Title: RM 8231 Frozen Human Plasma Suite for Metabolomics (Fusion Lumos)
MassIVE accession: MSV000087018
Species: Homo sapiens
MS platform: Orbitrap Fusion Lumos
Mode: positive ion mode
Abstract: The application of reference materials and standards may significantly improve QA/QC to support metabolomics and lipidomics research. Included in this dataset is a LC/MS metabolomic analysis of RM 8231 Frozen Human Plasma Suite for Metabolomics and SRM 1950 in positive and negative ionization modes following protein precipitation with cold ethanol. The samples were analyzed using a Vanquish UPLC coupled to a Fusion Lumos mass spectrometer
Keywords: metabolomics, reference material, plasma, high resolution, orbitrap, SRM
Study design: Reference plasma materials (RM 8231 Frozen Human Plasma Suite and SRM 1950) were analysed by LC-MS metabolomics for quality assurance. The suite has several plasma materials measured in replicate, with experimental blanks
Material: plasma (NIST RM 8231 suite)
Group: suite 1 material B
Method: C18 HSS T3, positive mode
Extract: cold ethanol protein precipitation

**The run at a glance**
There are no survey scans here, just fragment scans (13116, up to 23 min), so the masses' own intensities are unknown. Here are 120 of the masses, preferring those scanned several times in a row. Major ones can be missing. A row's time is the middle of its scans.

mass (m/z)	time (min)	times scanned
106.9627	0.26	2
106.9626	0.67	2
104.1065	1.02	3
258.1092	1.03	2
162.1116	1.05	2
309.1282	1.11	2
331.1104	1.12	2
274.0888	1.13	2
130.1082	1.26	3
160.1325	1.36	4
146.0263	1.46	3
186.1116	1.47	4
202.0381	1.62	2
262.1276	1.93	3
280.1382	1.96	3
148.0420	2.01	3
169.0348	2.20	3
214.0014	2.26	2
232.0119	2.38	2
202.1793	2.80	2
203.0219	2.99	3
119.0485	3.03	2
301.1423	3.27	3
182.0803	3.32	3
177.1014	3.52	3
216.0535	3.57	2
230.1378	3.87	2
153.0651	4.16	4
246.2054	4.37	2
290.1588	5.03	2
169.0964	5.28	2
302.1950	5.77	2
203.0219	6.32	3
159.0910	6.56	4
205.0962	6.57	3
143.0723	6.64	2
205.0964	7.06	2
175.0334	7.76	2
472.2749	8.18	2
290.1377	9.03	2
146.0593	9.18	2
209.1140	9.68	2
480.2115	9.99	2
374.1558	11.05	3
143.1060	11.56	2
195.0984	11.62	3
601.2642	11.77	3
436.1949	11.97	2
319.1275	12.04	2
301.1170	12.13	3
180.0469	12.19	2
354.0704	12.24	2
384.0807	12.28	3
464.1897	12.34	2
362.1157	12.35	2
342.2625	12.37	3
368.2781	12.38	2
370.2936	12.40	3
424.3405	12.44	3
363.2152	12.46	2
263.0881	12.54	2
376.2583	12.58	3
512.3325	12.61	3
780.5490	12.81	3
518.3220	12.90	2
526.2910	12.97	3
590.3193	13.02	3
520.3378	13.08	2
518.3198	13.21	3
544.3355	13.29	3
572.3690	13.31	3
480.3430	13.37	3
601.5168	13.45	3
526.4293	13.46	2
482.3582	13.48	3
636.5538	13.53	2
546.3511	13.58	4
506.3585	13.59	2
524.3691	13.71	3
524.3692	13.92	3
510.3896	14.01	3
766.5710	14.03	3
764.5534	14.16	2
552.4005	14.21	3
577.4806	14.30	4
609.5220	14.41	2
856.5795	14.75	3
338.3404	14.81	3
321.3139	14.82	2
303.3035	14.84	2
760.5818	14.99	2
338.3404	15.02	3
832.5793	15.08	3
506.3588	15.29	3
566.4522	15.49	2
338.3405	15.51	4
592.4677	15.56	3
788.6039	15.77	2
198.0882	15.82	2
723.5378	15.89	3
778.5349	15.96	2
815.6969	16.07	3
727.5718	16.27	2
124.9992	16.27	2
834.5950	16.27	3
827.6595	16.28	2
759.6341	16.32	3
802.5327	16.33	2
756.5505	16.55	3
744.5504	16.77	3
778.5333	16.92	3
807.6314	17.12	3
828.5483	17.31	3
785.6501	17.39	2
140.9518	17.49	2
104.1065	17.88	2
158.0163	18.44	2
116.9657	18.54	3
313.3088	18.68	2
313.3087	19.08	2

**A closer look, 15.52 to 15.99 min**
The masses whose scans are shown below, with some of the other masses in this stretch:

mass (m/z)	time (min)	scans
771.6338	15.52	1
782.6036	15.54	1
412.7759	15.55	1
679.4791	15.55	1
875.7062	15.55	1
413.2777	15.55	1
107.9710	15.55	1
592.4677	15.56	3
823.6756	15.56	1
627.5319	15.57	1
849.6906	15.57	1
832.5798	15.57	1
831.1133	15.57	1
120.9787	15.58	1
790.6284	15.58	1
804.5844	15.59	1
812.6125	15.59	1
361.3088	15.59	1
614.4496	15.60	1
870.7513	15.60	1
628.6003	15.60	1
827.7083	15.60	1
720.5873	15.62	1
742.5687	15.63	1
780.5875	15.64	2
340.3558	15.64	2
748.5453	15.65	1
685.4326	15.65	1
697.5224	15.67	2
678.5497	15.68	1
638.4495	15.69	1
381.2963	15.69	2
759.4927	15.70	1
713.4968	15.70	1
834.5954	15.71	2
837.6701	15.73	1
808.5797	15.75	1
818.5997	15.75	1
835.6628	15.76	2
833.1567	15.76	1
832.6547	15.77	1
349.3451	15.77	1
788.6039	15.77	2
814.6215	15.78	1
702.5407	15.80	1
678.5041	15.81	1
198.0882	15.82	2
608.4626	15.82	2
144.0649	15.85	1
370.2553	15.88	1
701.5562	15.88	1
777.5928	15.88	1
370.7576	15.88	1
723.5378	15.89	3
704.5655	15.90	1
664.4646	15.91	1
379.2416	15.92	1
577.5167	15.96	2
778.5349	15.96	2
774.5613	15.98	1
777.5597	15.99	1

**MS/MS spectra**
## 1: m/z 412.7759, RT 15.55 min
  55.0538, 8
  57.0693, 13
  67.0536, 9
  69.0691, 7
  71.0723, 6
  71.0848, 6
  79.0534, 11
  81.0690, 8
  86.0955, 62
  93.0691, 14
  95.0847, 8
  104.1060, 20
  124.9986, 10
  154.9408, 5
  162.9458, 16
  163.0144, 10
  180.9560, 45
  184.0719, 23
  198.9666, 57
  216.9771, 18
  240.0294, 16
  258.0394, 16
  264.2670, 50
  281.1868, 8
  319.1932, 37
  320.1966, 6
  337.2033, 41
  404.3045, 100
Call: Low-mass fragments fit 104.1060 C5H14NO+, 95.0847 C7H11+, 93.0691 C7H9+, 86.0955 C5H12N+, 81.0690 C6H9+, 79.0534 C6H7+, 71.0848 C5H11+, 69.0691 C5H9+, 67.0536 C5H7+, 57.0693 C4H9+, 55.0538 C4H7+.

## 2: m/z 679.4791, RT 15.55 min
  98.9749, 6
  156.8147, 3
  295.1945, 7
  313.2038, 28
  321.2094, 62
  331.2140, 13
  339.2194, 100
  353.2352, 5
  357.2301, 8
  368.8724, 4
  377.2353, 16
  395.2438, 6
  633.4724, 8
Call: Ranked ion formulas (unconfirmed): C36H73O7P2+ 0.45.

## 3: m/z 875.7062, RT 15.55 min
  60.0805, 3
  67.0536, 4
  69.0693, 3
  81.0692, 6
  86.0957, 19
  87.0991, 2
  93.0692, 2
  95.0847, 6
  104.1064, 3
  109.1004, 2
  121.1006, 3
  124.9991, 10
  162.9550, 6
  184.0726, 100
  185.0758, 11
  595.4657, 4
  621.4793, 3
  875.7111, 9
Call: Low-mass fragments fit 95.0847 C7H11+, 86.0957 C5H12N+, 81.0692 C6H9+.

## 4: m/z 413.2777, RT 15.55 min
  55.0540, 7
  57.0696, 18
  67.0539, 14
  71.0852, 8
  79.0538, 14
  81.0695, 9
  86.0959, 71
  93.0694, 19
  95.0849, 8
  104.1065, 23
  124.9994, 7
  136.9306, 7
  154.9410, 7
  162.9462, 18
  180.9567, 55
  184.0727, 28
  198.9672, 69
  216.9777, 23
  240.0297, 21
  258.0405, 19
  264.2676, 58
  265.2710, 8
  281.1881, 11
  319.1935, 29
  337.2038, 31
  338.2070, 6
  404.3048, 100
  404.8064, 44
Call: Low-mass fragments fit 104.1065 C5H14NO+, 95.0849 C7H11+, 93.0694 C7H9+, 86.0959 C5H12N+, 81.0695 C6H9+, 79.0538 C6H7+, 71.0852 C5H11+, 67.0539 C5H7+, 57.0696 C4H9+, 55.0540 C4H7+.

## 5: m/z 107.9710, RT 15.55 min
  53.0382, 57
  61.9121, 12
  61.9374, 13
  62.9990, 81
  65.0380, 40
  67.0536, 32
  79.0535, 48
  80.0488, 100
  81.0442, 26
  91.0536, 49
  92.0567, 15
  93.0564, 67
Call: Unassigned.

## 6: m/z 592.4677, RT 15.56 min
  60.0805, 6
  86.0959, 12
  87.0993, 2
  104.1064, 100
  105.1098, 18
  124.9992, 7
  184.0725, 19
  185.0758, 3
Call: Lipid LPC O-24:1 (C32H66NO6P, [M+H]+); chains and positions are not fixed. Confidence 0.95.
Peak assignments:
  184.0725: C5H15NO4P+
  124.9992: C2H6O4P+
  104.1064: C5H14NO+
  86.0959: C5H12N+
  60.0805: C3H10N+

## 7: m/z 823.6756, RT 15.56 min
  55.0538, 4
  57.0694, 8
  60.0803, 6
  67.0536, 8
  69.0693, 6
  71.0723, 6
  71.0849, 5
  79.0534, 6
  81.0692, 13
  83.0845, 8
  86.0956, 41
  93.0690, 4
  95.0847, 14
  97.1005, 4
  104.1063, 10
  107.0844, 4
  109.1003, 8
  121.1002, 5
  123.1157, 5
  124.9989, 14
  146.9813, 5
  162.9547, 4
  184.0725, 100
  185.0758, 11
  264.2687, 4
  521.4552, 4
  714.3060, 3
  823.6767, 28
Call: Low-mass fragments fit 109.1003 C8H13+, 104.1063 C5H14NO+, 95.0847 C7H11+, 86.0956 C5H12N+, 83.0845 C6H11+, 81.0692 C6H9+, 79.0534 C6H7+, 71.0849 C5H11+, 69.0693 C5H9+, 67.0536 C5H7+, 60.0803 C3H10N+, 57.0694 C4H9+.

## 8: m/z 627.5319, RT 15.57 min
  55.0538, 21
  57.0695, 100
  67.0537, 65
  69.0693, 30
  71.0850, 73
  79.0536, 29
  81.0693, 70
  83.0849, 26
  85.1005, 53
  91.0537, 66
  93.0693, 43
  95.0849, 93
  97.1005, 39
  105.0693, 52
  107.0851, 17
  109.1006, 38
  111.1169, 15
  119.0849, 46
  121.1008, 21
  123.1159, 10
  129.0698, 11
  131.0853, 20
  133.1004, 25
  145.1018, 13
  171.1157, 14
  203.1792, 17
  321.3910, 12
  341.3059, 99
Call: Best ion formula, uncertain: C41H71O4+. Confidence 0.51.
Peak assignments:
  171.1157: C13H15+
  133.1004: C10H13+
  131.0853: C10H11+
  129.0698: C10H9+
  123.1159: C9H15+
  121.1008: C9H13+
  119.0849: C9H11+
  111.1169: C8H15+
  109.1006: C8H13+
  107.0851: C8H11+
  105.0693: C8H9+
  97.1005: C7H13+
  95.0849: C7H11+
  93.0693: C7H9+
  91.0537: C7H7+
  85.1005: C6H13+
  83.0849: C6H11+
  81.0693: C6H9+
  79.0536: C6H7+
  71.0850: C5H11+
  69.0693: C5H9+
  67.0537: C5H7+
  57.0695: C4H9+
  55.0538: C4H7+

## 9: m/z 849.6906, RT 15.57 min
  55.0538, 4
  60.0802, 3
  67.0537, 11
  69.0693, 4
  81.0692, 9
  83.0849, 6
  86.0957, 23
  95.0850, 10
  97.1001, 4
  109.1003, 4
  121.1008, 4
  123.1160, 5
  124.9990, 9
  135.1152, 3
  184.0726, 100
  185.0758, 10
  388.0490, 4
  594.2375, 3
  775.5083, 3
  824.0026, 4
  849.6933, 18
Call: Low-mass fragments fit 123.1160 C9H15+, 95.0850 C7H11+, 86.0957 C5H12N+, 83.0849 C6H11+, 81.0692 C6H9+, 67.0537 C5H7+.

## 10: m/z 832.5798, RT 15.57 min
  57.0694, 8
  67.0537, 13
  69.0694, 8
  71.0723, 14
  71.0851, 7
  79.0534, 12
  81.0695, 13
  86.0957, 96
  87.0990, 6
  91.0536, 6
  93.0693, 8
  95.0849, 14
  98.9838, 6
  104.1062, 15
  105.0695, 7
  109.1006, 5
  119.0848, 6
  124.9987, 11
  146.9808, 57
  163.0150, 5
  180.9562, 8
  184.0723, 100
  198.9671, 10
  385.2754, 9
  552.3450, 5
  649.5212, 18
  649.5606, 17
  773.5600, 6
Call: Best ion formula, uncertain: C46H84NNaO8P+. Confidence 0.57. Class: Glycerophospholipids.
Peak assignments:
  649.5606: C39H79NaO3P+
  146.9808: C2H5NaO4P+
  119.0848: C9H11+
  109.1006: C8H13+
  105.0695: C8H9+
  104.1062: C5H14NO+
  95.0849: C7H11+
  93.0693: C7H9+
  91.0536: C7H7+
  86.0957: C5H12N+
  81.0695: C6H9+
  79.0534: C6H7+
  71.0851: C5H11+
  69.0694: C5H9+
  67.0537: C5H7+
  57.0694: C4H9+

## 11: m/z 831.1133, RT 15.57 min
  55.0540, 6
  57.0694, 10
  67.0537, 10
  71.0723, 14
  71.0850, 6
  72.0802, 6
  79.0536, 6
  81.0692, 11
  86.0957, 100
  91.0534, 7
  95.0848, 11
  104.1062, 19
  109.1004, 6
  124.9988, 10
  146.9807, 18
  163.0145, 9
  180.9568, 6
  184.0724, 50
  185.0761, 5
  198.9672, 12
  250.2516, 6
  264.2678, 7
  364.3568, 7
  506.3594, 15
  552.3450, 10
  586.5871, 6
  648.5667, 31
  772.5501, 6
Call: Low-mass fragments fit 109.1004 C8H13+, 104.1062 C5H14NO+, 95.0848 C7H11+, 91.0534 C7H7+, 86.0957 C5H12N+, 81.0692 C6H9+, 79.0536 C6H7+, 72.0802 C4H10N+, 71.0850 C5H11+, 67.0537 C5H7+, 57.0694 C4H9+, 55.0540 C4H7+.

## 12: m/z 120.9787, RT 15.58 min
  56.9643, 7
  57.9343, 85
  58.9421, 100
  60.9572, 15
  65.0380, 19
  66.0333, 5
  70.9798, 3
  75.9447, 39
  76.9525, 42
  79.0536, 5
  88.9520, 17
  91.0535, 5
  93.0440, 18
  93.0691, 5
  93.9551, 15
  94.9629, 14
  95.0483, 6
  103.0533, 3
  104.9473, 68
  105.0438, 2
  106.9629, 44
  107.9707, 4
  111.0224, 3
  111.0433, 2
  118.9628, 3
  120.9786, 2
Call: Likely inorganic or metal-containing ion. Confidence 0.80.

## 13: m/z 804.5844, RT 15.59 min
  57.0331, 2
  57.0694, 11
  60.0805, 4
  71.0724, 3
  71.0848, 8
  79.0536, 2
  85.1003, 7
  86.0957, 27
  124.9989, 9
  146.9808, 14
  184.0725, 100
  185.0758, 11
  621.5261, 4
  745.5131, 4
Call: Best ion formula, uncertain: C45H84NNaO7P+. This ion alone may not settle the call. Confidence 0.82.
Peak assignments:
  146.9808: C2H5NaO4P+
  86.0957: C5H12N+
  85.1003: C6H13+
  71.0848: C5H11+
  57.0694: C4H9+

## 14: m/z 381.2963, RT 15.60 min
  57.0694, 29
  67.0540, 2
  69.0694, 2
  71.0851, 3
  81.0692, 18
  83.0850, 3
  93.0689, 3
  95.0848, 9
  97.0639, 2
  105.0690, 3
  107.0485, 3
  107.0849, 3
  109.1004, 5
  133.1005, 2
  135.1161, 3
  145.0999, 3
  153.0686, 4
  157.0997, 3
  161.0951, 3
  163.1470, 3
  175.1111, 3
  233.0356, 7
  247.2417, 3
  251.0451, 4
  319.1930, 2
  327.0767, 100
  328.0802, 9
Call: The ion is C21H42NaO4+. This ion alone may not settle the call. Much of the strong signal is not assigned to this ion.

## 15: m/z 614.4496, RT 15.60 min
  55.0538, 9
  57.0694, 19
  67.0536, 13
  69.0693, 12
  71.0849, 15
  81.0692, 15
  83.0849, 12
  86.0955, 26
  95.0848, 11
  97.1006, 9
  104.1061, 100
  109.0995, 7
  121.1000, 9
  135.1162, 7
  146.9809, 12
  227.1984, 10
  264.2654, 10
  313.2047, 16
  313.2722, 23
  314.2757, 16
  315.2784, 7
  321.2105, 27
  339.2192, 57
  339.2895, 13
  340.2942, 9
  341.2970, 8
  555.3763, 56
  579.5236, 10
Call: Appears at about the same time as scan 6, and together they fit one molecule, C32H66NO6P, as [M+H]+ there and [M+Na]+ here. The ion is then C32H66NNaO6P+.
Peak assignments:
  313.2722: C19H37O3+
  227.1984: C14H27O2+
  146.9809: C2H5NaO4P+
  135.1162: C10H15+
  121.1000: C9H13+
  109.0995: C8H13+
  104.1061: C5H14NO+
  97.1006: C7H13+
  95.0848: C7H11+
  86.0955: C5H12N+
  83.0849: C6H11+
  81.0692: C6H9+
  71.0849: C5H11+
  69.0693: C5H9+
  67.0536: C5H7+
  57.0694: C4H9+
  55.0538: C4H7+

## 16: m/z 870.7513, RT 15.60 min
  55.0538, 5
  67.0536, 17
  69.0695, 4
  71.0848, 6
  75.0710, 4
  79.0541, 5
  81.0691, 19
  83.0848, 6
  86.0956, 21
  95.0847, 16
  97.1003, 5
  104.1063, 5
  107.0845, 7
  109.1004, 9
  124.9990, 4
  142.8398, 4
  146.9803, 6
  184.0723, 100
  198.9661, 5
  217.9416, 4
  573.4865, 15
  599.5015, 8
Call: Low-mass fragments fit 109.1004 C8H13+, 107.0845 C8H11+, 104.1063 C5H14NO+, 95.0847 C7H11+, 86.0956 C5H12N+, 83.0848 C6H11+, 81.0691 C6H9+, 79.0541 C6H7+, 71.0848 C5H11+, 67.0536 C5H7+.

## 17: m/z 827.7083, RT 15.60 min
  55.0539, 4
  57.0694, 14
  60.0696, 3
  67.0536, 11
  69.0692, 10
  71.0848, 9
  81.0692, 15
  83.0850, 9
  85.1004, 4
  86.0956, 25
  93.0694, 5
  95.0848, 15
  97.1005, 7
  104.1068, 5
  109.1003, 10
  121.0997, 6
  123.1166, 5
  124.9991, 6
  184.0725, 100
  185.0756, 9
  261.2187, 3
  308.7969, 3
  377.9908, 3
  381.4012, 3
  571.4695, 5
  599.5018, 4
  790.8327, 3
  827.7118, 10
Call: Low-mass fragments fit 121.0997 C9H13+, 109.1003 C8H13+, 104.1068 C5H14NO+, 97.1005 C7H13+, 95.0848 C7H11+, 86.0956 C5H12N+, 83.0850 C6H11+, 81.0692 C6H9+, 71.0848 C5H11+, 69.0692 C5H9+, 67.0536 C5H7+, 57.0694 C4H9+.

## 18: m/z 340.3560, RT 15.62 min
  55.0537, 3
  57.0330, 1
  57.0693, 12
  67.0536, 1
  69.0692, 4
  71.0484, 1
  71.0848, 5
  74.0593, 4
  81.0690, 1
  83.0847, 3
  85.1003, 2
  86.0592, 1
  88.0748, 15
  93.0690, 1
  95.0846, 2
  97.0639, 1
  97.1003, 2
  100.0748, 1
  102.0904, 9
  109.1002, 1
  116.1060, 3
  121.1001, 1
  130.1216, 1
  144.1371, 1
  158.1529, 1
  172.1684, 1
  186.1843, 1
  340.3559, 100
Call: Tentatively Docosanamide, CCCCCCCCCCCCCCCCCCCCCC(N)=O or a related isomer (C22H45NO, [M+H]+). Confidence 0.64. Class: Fatty Acyls.
Peak assignments:
  340.3559: C22H46NO+ (precursor)
  144.1371: C8H18NO+
  130.1216: C7H16NO+
  121.1001: C9H13+
  116.1060: C6H14NO+
  102.0904: C5H12NO+
  100.0748: C5H10NO+
  97.1003: C7H13+
  97.0639: C6H9O+
  95.0846: C7H11+
  93.0690: C7H9+
  88.0748: C4H10NO+
  86.0592: C4H8NO+
  85.1003: C6H13+
  83.0847: C6H11+
  81.0690: C6H9+
  74.0593: C3H8NO+
  71.0848: C5H11+
  71.0484: C4H7O+
  69.0692: C5H9+
  67.0536: C5H7+
  57.0693: C4H9+
  57.0330: C3H5O+
  55.0537: C4H7+

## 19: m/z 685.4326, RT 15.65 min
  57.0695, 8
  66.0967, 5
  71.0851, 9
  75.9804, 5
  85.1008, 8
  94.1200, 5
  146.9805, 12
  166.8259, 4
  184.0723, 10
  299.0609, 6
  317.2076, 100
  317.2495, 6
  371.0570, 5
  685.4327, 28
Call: The ion is C42H63NaO4P+. This ion alone may not settle the call.

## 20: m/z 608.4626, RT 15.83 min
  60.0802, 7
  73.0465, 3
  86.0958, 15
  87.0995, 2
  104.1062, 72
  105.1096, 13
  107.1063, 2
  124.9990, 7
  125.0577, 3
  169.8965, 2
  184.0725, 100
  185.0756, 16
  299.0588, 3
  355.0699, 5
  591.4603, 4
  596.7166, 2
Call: Level 3: LPC 24:0 | C32H66NO7P | [M+H]+. The spectrum gives chain length, not branching or attachment site.
Peak assignments:
  184.0725: C5H15NO4P+
  124.9990: C2H6O4P+
  104.1062: C5H14NO+
  86.0958: C5H12N+
  60.0802: C3H10N+

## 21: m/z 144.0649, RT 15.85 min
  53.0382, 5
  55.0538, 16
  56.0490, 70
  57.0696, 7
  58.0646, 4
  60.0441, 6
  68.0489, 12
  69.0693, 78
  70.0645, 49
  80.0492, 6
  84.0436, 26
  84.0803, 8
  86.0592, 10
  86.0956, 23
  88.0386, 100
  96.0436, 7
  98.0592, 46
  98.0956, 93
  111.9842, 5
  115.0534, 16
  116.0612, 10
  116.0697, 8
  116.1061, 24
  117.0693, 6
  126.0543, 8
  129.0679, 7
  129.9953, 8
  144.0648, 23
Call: The ion is C6H10NO3+. Confidence 0.98.
Peak assignments:
  144.0648: C6H10NO3+ (precursor)
  126.0543: C6H8NO2+
  116.0697: C5H10NO2+
  98.0592: C5H8NO+
  96.0436: C5H6NO+
  88.0386: C3H6NO2+
  86.0592: C4H8NO+
  84.0436: C4H6NO+
  80.0492: C5H6N+
  70.0645: C4H8N+
  69.0693: C5H9+
  68.0489: C4H6N+
  60.0441: C2H6NO+
  58.0646: C3H8N+
  57.0696: C4H9+
  56.0490: C3H6N+
  55.0538: C4H7+
  53.0382: C4H5+

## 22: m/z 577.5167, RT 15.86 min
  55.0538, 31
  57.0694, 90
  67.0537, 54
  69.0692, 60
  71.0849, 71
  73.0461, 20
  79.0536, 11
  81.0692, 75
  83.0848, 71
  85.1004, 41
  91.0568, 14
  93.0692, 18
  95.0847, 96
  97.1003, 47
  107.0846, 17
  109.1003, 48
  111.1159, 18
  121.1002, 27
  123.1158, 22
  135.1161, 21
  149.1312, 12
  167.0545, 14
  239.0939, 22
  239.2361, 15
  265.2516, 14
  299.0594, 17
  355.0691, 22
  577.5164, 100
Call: Best ion formula, uncertain: C37H69O4+.
Peak assignments:
  577.5164: C37H69O4+ (precursor)
  265.2516: C18H33O+
  239.2361: C16H31O+
  149.1312: C11H17+
  135.1161: C10H15+
  123.1158: C9H15+
  121.1002: C9H13+
  111.1159: C8H15+
  109.1003: C8H13+
  107.0846: C8H11+
  97.1003: C7H13+
  95.0847: C7H11+
  93.0692: C7H9+
  85.1004: C6H13+
  83.0848: C6H11+
  81.0692: C6H9+
  79.0536: C6H7+
  71.0849: C5H11+
  69.0692: C5H9+
  67.0537: C5H7+
  57.0694: C4H9+
  55.0538: C4H7+

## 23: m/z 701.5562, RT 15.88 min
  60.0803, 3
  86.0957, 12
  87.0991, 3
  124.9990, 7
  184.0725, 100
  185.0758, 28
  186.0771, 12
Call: Fragments are those of a sphingomyelin. Mass fits SM 34:2;O2, C39H77N2O6P, as [M+H]+.
Peak assignments:
  184.0725: C5H15NO4P+
  124.9990: C2H6O4P+
  86.0957: C5H12N+

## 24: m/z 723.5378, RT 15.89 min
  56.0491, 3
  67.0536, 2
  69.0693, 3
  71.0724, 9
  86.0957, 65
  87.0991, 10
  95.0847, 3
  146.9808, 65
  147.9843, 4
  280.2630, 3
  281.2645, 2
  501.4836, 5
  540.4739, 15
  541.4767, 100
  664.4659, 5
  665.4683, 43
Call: Appears at about the same time as scan 23, and the two masses fit one molecule, C39H77N2O6P, as [M+H]+ there and [M+Na]+ here. The ion is then C39H77N2NaO6P+.
Peak assignments:
  540.4739: C36H62NO2+
  146.9808: C2H5NaO4P+
  86.0957: C5H12N+

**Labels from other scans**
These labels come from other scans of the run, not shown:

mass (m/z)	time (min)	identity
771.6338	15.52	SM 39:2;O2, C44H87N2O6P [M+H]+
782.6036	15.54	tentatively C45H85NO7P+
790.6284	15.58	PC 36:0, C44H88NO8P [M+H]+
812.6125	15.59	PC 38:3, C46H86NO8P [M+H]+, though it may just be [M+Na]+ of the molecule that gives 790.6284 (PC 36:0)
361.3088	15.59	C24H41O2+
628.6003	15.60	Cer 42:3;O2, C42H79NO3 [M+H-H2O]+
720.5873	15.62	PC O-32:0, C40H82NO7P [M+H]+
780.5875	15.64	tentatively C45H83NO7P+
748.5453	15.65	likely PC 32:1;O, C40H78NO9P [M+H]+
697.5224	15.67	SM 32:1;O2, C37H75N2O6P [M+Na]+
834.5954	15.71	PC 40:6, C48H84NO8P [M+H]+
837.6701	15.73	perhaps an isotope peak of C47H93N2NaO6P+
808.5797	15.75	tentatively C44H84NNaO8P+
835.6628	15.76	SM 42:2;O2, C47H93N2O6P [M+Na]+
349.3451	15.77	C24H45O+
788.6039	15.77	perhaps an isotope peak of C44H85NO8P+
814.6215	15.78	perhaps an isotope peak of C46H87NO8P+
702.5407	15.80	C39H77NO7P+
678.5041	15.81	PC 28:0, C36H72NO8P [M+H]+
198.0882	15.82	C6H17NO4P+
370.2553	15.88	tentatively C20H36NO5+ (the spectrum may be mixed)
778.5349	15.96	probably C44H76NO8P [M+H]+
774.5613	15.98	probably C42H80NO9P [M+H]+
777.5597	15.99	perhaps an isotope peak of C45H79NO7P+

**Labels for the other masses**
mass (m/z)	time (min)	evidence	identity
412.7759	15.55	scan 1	unassigned
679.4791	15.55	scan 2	unassigned
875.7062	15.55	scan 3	unassigned
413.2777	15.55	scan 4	unassigned
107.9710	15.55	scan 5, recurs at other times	unassigned (perhaps background, or a peak's tail)
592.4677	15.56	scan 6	LPC O-24:1, C32H66NO6P [M+H]+
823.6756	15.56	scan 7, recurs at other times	unassigned (perhaps background, or a peak's tail)
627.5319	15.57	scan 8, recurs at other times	tentatively C41H71O4+ (perhaps background, or a peak's tail)
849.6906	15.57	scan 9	unassigned
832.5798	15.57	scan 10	tentatively C46H84NNaO8P+
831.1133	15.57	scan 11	unassigned
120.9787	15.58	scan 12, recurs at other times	probably an inorganic or metal-containing ion (perhaps background, or a peak's tail)
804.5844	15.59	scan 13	tentatively C45H84NNaO7P+
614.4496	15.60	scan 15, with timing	probably [M+Na]+ of the molecule that gives 592.4677 (LPC O-24:1)
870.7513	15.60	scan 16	unassigned
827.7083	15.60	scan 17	unassigned
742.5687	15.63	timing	probably [M+Na]+ of the molecule that gives 720.5873 (PC O-32:0)
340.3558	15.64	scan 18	tentatively Docosanamide or an isomer, C22H45NO [M+H]+, usually a lab contaminant
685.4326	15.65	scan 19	probably C42H63NaO4P+
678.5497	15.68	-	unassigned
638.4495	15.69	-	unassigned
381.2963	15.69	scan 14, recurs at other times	probably C21H42NaO4+ (the spectrum may be mixed) (perhaps background, or a peak's tail)
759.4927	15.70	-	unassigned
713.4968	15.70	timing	probably [M+K]+ of the molecule that gives 697.5224 (SM 32:1;O2)
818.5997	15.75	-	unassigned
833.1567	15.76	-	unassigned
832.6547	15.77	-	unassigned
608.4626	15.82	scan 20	LPC 24:0, C32H66NO7P [M+H]+
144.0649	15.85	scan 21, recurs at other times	C6H10NO3+ (perhaps background, or a peak's tail)
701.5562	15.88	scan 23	SM 34:2;O2, C39H77N2O6P [M+H]+
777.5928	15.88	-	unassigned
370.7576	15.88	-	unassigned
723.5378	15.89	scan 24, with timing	probably [M+Na]+ of the molecule that gives 701.5562 (SM 34:2;O2)
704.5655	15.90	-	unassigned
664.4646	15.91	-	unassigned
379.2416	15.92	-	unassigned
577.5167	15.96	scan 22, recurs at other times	tentatively C37H69O4+ (perhaps background, or a peak's tail)

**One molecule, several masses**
- At 15.56 min, 2 masses probably come from one molecule, LPC O-24:1 (C32H66NO6P): 592.4677 [M+H]+ and 614.4496 [M+Na]+.
- At 15.62 min, 2 masses probably come from one molecule, PC O-32:0 (C40H82NO7P): 720.5873 [M+H]+ and 742.5687 [M+Na]+.
- At 15.67 min, 2 masses probably come from one molecule, SM 32:1;O2 (C37H75N2O6P): 697.5224 [M+Na]+ and 713.4968 [M+K]+.
- At 15.88 min, 2 masses probably come from one molecule, SM 34:2;O2 (C39H77N2O6P): 701.5562 [M+H]+ and 723.5378 [M+Na]+.